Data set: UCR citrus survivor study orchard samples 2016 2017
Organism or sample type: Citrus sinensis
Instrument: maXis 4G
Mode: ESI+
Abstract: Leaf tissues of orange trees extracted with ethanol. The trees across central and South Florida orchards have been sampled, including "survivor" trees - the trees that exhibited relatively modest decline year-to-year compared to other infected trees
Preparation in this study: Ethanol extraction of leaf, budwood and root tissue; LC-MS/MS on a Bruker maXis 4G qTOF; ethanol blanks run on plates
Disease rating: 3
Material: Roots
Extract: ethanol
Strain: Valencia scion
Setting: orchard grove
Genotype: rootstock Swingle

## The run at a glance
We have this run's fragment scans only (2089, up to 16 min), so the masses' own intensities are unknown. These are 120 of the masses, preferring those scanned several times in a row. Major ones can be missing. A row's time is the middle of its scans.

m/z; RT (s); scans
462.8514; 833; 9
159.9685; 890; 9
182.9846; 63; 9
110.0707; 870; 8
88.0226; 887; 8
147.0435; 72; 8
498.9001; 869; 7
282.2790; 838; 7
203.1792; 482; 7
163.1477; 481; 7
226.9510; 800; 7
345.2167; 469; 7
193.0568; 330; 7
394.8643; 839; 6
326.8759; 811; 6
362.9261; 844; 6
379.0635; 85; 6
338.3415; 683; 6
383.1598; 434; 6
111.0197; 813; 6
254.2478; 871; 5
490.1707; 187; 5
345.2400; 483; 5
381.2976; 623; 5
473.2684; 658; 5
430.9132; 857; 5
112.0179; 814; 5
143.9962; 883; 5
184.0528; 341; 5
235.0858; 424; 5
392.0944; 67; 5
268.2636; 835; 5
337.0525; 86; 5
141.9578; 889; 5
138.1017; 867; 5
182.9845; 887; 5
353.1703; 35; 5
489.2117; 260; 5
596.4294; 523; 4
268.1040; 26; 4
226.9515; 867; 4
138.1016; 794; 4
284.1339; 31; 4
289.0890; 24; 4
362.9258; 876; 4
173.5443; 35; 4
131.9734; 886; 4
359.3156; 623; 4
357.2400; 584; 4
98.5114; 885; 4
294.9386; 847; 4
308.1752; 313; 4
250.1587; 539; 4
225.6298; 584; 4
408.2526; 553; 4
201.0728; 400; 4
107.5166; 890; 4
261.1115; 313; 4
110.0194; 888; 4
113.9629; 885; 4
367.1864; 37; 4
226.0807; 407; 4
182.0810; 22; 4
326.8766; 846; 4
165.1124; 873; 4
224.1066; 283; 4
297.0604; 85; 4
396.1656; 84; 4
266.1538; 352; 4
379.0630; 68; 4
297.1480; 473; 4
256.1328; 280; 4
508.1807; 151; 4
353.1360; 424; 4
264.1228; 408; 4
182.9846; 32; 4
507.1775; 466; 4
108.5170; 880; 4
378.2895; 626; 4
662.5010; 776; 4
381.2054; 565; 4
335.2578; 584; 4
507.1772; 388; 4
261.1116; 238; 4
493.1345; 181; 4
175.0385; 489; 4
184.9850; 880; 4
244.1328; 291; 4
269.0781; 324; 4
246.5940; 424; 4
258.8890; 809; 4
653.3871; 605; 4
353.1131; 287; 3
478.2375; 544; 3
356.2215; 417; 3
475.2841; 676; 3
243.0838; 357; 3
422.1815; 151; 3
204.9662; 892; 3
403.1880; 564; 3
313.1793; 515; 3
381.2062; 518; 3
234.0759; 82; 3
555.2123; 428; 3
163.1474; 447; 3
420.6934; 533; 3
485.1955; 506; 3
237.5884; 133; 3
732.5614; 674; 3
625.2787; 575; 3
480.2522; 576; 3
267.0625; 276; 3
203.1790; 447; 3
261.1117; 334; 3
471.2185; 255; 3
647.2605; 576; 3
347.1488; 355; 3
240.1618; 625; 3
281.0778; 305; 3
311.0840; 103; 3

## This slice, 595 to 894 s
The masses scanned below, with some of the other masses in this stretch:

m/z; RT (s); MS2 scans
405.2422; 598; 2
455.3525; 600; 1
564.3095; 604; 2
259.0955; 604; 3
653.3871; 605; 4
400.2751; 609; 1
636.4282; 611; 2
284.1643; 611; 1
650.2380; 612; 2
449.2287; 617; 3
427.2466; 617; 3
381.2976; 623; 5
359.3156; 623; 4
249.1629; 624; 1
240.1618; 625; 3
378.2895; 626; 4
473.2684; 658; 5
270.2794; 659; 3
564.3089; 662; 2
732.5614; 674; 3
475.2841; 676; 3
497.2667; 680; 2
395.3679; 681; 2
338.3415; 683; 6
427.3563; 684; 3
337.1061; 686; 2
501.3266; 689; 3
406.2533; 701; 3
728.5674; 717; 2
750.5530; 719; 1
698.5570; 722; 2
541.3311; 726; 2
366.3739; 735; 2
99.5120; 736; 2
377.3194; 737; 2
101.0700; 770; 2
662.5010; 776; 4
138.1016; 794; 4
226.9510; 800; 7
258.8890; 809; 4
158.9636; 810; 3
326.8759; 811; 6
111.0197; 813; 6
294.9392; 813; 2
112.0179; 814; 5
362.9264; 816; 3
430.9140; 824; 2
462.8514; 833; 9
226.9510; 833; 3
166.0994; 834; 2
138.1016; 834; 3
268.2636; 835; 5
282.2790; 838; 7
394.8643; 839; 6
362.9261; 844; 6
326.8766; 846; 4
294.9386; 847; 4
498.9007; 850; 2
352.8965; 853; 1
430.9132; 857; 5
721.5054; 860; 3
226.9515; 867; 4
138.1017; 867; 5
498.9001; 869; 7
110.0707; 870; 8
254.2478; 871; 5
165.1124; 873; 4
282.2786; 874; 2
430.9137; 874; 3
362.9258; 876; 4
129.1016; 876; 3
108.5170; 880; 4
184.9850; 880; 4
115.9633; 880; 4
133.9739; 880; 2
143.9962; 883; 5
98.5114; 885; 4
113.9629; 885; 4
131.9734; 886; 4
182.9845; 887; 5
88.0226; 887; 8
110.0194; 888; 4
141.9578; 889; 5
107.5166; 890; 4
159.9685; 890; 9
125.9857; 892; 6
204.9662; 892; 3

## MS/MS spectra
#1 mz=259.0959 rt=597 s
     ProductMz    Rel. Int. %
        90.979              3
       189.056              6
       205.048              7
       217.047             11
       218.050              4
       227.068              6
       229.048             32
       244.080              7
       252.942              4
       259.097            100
C15H15O4+; most likely C15H14O4 as [M+H]+. No structure assigned. Estimated probability 0.89. Likely class: Coumarins and derivatives.
Peak assignments: 205.048 C11H9O4+ (C4H6 lost); 217.047 C12H9O4+ (C3H6 lost); 227.068 C14H11O3+ (CH4O lost); 229.048 C13H9O4+ (C2H6 lost); 259.097 C15H15O4+ (precursor)

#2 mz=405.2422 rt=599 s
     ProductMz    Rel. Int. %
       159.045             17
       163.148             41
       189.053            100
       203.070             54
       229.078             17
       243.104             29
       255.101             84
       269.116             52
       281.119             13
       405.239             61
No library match. Formula: undetermined. By mass alone: 163.148 C12H19+.

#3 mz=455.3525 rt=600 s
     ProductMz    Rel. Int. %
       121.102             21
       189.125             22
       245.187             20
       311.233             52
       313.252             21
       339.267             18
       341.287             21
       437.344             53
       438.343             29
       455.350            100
Composition C30H47O3+; not identified further. Much of the strong signal is not assigned to this ion.

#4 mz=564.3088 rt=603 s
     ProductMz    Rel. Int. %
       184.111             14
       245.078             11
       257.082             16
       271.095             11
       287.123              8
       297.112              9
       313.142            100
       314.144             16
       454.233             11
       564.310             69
Tentative composition C37H42NO4+. Estimated probability 0.53.
Peak assignments: 184.111 C13H14N+; 245.078 C14H13O4+; 257.082 C15H13O4+; 271.095 C16H15O4+; 297.112 C18H17O4+; 313.142 C19H21O4+; 454.233 C30H32NO3+ (C7H10O lost); 564.310 C37H42NO4+ (precursor)

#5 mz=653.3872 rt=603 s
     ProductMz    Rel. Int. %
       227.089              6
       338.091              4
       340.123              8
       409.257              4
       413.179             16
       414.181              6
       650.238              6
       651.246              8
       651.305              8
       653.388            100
Composition C33H58NaO11+; not identified further. A better scan would help confirm this.

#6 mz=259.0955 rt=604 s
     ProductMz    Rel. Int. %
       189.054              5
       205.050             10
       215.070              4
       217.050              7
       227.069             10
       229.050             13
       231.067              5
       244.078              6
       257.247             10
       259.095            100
C15H15O4+; most likely C15H14O4 as [M+H]+. No structure assigned.

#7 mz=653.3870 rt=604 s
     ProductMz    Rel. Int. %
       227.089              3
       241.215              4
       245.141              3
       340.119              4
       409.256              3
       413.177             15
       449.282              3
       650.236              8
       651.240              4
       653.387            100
C33H58NaO11+; most likely C33H58O11 as [M+Na]+. No structure assigned. A better scan would help confirm this. Estimated probability 0.85.
Peak assignments: 241.215 C15H29O2+; 449.282 C24H42NaO6+; 653.387 C33H58NaO11+ (precursor)

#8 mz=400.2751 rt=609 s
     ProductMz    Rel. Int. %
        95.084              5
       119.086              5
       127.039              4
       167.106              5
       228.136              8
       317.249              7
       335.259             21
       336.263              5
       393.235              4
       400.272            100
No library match. Formula: undetermined. By mass alone: 119.086 C9H11+.

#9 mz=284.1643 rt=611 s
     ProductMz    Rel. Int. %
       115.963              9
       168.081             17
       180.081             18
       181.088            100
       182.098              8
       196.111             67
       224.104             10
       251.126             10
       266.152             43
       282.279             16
C18H22NO2+; most likely C18H21NO2 as [M+H]+. No structure assigned. Estimated probability 0.84.
Peak assignments: 168.081 C12H10N+ (C6H12O2 lost); 180.081 C13H10N+ (C5H12O2 lost); 196.111 C14H14N+ (C4H8O2 lost); 224.104 C15H14NO+ (C3H8O lost); 266.152 C18H20NO+ (H2O lost)

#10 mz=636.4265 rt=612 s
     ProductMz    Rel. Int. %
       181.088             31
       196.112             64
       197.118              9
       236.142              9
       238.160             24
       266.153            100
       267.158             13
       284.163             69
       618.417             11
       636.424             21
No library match. Formula candidates: C39H58NO6+, score 0.60; C32H62NO11+, score 0.25. If C39H58NO6+: assigned ions: 618.417 C39H56NO5+, 284.163 C18H22NO2+, 266.153 C18H20NO+, 238.160 C17H20N+, 236.142 C17H18N+, 196.112 C14H14N+. Precursor loses H2O to 618.417.

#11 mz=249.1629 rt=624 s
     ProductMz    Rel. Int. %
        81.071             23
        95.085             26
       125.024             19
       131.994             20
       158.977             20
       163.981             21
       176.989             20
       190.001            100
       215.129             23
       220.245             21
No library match. Formula: undetermined. By mass alone: 81.071 C6H9+.

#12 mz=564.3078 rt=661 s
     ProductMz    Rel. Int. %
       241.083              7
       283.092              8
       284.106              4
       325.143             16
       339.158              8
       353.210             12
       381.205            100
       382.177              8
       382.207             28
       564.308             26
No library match. Formula candidates: C30H47NO7P+, score 0.22.

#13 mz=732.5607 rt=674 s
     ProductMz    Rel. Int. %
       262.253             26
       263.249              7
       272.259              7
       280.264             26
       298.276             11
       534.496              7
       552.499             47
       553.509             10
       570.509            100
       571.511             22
C40H78NO10+; most likely C40H77NO10 as [M+H]+. No structure assigned. Estimated probability 0.96. Likely class: Sphingolipids.
Peak assignments: 262.253 C18H32N+; 272.259 C16H34NO2+; 280.264 C18H34NO+; 552.499 C34H66NO4+ (C6H12O6 lost); 570.509 C34H68NO5+ (C6H10O5 lost)

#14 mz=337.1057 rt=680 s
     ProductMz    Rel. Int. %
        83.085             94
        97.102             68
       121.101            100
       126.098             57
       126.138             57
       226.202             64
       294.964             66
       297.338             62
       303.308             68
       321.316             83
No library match. Formula: undetermined. By mass alone: 121.101 C9H13+, 97.102 C7H13+, 83.085 C6H11+.

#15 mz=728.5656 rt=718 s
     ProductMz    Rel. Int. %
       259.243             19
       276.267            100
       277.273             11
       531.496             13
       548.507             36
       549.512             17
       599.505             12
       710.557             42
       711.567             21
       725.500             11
Lipid HexCer 35:2;O3 (C41H77NO9, [M+H]+); chains and positions are not fixed. Estimated probability 0.92.
Peak assignments: 259.243 C19H31+; 276.267 C19H34N+; 531.496 C32H67O5+ (C9H11NO4 lost); 548.507 C35H66NO3+ (C6H12O6 lost); 599.505 C39H67O4+; 710.557 C41H76NO8+ (H2O lost)

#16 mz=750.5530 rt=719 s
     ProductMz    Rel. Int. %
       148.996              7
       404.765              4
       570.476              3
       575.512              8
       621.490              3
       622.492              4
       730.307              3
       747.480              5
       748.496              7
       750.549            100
Elutes with scan 15, and together they fit one molecule, C41H77NO9, as [M+H]+ there and [M+Na]+ here. Likely the lipid HexCer 35:2;O3 (C41H77NO9, [M+Na]+). Another ion of the same compound would help confirm this. Estimated probability 0.89.
Peak assignments: 621.490 C34H69O9+ (C7H8NNa lost); 750.549 C41H77NNaO9+ (precursor)

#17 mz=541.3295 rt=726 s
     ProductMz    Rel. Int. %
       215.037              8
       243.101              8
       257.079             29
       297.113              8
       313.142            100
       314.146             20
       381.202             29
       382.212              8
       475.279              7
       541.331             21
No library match. Formula candidates: C28H49N2O6S+, score 0.20.

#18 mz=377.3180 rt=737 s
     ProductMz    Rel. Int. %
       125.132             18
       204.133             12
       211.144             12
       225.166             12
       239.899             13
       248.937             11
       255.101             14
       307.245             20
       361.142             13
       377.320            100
Tentative composition C28H41+. A better scan would help confirm this.

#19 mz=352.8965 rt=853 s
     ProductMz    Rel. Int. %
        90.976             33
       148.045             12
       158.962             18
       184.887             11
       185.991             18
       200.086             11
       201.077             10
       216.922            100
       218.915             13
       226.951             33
Likely inorganic or metal-containing ion. A better scan would help confirm this. Estimated probability 0.76.

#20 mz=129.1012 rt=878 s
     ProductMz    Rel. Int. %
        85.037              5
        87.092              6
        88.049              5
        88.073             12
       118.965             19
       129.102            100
Composition C6H13N2O+; not identified further. A better scan would help confirm this.

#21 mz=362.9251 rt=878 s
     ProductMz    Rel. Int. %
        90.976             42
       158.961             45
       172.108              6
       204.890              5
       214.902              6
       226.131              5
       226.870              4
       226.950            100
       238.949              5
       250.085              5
Likely salt cluster ion. Estimated probability 0.80.

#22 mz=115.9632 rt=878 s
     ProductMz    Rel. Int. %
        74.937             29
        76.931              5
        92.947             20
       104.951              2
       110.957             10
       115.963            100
Likely inorganic or metal-containing ion. Estimated probability 0.80.

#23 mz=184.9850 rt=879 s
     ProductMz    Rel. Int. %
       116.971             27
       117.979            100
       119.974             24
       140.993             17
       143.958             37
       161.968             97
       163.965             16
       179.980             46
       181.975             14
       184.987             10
Likely inorganic or metal-containing ion. Estimated probability 0.80.

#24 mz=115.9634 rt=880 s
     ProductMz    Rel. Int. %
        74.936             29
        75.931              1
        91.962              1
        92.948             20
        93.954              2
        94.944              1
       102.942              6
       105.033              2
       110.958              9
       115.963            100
Likely inorganic or metal-containing ion. Estimated probability 0.80.

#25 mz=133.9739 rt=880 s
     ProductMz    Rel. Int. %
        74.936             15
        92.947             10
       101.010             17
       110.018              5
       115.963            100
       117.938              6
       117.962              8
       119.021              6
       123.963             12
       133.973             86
Likely inorganic or metal-containing ion. Estimated probability 0.80.

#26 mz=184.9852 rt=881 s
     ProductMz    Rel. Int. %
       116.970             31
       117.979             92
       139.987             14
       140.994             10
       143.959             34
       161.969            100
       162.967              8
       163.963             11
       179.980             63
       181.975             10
Likely inorganic or metal-containing ion. Estimated probability 0.80.

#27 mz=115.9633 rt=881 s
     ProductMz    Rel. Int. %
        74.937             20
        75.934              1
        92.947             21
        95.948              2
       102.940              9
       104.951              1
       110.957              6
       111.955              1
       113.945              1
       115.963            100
Likely inorganic or metal-containing ion. Estimated probability 0.80.

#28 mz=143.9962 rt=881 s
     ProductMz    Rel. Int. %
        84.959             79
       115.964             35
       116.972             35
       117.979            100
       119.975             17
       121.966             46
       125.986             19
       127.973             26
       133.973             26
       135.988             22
Likely inorganic or metal-containing ion. Estimated probability 0.80.

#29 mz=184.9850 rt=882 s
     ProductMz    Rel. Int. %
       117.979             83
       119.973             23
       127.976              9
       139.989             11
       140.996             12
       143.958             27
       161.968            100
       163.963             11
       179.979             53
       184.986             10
Likely inorganic or metal-containing ion. Estimated probability 0.80.

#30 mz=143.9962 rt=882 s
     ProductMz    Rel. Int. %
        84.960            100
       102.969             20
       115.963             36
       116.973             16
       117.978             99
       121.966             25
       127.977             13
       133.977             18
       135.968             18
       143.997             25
Likely inorganic or metal-containing ion. Estimated probability 0.80.

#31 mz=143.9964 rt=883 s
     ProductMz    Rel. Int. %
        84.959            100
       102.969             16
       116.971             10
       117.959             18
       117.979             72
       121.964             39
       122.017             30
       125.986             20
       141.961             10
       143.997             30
Likely inorganic or metal-containing ion. Estimated probability 0.80.

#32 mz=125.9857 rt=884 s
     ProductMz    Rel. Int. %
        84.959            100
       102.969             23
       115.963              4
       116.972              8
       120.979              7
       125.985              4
Reads as calcium adduct ion (CaC3H4NO2+). Estimated probability 0.89.

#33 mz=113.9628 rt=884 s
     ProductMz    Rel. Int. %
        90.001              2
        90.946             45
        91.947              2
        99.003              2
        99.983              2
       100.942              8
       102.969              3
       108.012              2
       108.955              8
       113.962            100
Likely inorganic or metal-containing ion. Estimated probability 0.80.

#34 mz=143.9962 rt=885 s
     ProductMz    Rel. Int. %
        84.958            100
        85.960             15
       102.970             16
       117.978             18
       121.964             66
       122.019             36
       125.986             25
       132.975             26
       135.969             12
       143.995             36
Likely inorganic or metal-containing ion. Estimated probability 0.80.

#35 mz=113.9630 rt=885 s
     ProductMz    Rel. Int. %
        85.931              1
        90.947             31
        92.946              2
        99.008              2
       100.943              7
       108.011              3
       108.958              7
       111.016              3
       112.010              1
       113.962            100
Likely inorganic or metal-containing ion. Estimated probability 0.80.

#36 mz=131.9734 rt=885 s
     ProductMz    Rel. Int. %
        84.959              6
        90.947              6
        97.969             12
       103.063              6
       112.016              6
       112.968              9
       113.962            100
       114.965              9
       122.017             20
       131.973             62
Reads as iron adduct ion (FeC2H6NO2+). Estimated probability 0.97.

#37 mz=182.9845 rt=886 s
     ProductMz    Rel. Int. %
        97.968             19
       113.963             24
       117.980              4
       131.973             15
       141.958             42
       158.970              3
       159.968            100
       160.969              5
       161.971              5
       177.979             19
Likely inorganic or metal-containing ion. Estimated probability 0.80.

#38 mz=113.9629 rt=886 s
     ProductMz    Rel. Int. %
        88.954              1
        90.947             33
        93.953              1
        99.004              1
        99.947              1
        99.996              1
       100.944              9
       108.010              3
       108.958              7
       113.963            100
Likely inorganic or metal-containing ion. Estimated probability 0.80.

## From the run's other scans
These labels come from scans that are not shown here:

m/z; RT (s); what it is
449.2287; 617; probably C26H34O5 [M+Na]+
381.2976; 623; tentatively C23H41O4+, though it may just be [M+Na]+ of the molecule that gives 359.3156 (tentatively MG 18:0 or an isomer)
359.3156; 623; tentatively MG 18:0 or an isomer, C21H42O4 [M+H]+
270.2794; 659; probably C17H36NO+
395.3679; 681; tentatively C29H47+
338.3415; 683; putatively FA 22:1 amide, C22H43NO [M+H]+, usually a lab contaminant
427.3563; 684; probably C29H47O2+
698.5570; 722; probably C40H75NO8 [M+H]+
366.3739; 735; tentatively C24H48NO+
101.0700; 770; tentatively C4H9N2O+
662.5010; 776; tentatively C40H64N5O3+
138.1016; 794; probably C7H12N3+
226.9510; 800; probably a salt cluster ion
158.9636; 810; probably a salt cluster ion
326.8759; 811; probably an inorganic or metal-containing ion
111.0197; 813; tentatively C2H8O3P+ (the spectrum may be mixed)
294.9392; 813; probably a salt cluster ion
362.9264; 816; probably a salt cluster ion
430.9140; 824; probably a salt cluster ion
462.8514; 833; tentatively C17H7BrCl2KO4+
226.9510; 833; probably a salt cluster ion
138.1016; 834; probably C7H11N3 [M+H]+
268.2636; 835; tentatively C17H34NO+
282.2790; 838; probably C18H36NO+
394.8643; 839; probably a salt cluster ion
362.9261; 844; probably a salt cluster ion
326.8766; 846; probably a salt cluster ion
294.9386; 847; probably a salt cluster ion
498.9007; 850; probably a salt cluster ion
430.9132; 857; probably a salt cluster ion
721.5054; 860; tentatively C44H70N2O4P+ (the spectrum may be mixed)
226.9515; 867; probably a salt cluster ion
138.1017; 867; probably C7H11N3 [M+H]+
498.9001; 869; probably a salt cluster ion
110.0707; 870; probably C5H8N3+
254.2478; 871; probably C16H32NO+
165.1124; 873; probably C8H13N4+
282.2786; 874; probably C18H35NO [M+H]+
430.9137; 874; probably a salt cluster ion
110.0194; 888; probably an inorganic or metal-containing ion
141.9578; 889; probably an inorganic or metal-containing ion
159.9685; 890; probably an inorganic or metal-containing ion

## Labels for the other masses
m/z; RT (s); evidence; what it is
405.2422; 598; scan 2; unknown
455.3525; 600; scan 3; probably C30H47O3+ (the spectrum may be mixed)
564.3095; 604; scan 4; tentatively C37H42NO4+
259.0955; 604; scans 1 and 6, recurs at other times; probably C15H14O4 [M+H]+ (perhaps background, or a peak's tail)
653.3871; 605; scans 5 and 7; probably C33H58O11 [M+Na]+
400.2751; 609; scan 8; unknown
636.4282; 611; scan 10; unknown
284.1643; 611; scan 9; probably C18H21NO2 [M+H]+
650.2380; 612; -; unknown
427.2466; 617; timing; probably [M+H]+ of the molecule that gives 449.2287 (C26H34O5)
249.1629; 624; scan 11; unknown
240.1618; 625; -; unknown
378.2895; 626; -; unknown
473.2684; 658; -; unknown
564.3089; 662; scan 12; unknown
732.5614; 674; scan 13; probably C40H77NO10 [M+H]+
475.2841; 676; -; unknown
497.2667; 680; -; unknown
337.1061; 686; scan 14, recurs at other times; unknown (perhaps background, or a peak's tail)
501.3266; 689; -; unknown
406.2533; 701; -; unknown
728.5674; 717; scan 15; HexCer 35:2;O3, C41H77NO9 [M+H]+
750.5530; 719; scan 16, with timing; probably [M+Na]+ of the molecule that gives 728.5674 (HexCer 35:2;O3)
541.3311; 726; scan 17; unknown
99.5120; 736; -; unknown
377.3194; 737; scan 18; tentatively C28H41+
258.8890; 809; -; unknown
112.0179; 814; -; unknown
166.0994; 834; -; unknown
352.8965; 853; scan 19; probably an inorganic or metal-containing ion
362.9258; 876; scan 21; probably a salt cluster ion
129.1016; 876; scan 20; probably C6H13N2O+
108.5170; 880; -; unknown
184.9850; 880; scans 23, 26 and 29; probably an inorganic or metal-containing ion
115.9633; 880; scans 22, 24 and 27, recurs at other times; probably an inorganic or metal-containing ion (perhaps background, or a peak's tail)
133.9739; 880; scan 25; probably an inorganic or metal-containing ion
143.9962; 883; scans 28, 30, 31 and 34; probably an inorganic or metal-containing ion
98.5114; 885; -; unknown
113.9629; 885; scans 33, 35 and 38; probably an inorganic or metal-containing ion
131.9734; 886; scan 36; probably an iron adduct ion
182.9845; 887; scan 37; probably an inorganic or metal-containing ion
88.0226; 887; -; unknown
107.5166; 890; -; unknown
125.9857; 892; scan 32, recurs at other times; probably a calcium adduct ion (perhaps background, or a peak's tail)
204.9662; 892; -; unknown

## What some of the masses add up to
- At 617 s, 2 masses probably come from one molecule, C26H34O5: 449.2287 [M+Na]+ and 427.2466 [M+H]+.
- At 717 s, 2 masses probably come from one molecule, HexCer 35:2;O3 (C41H77NO9): 728.5674 [M+H]+ and 750.5530 [M+Na]+.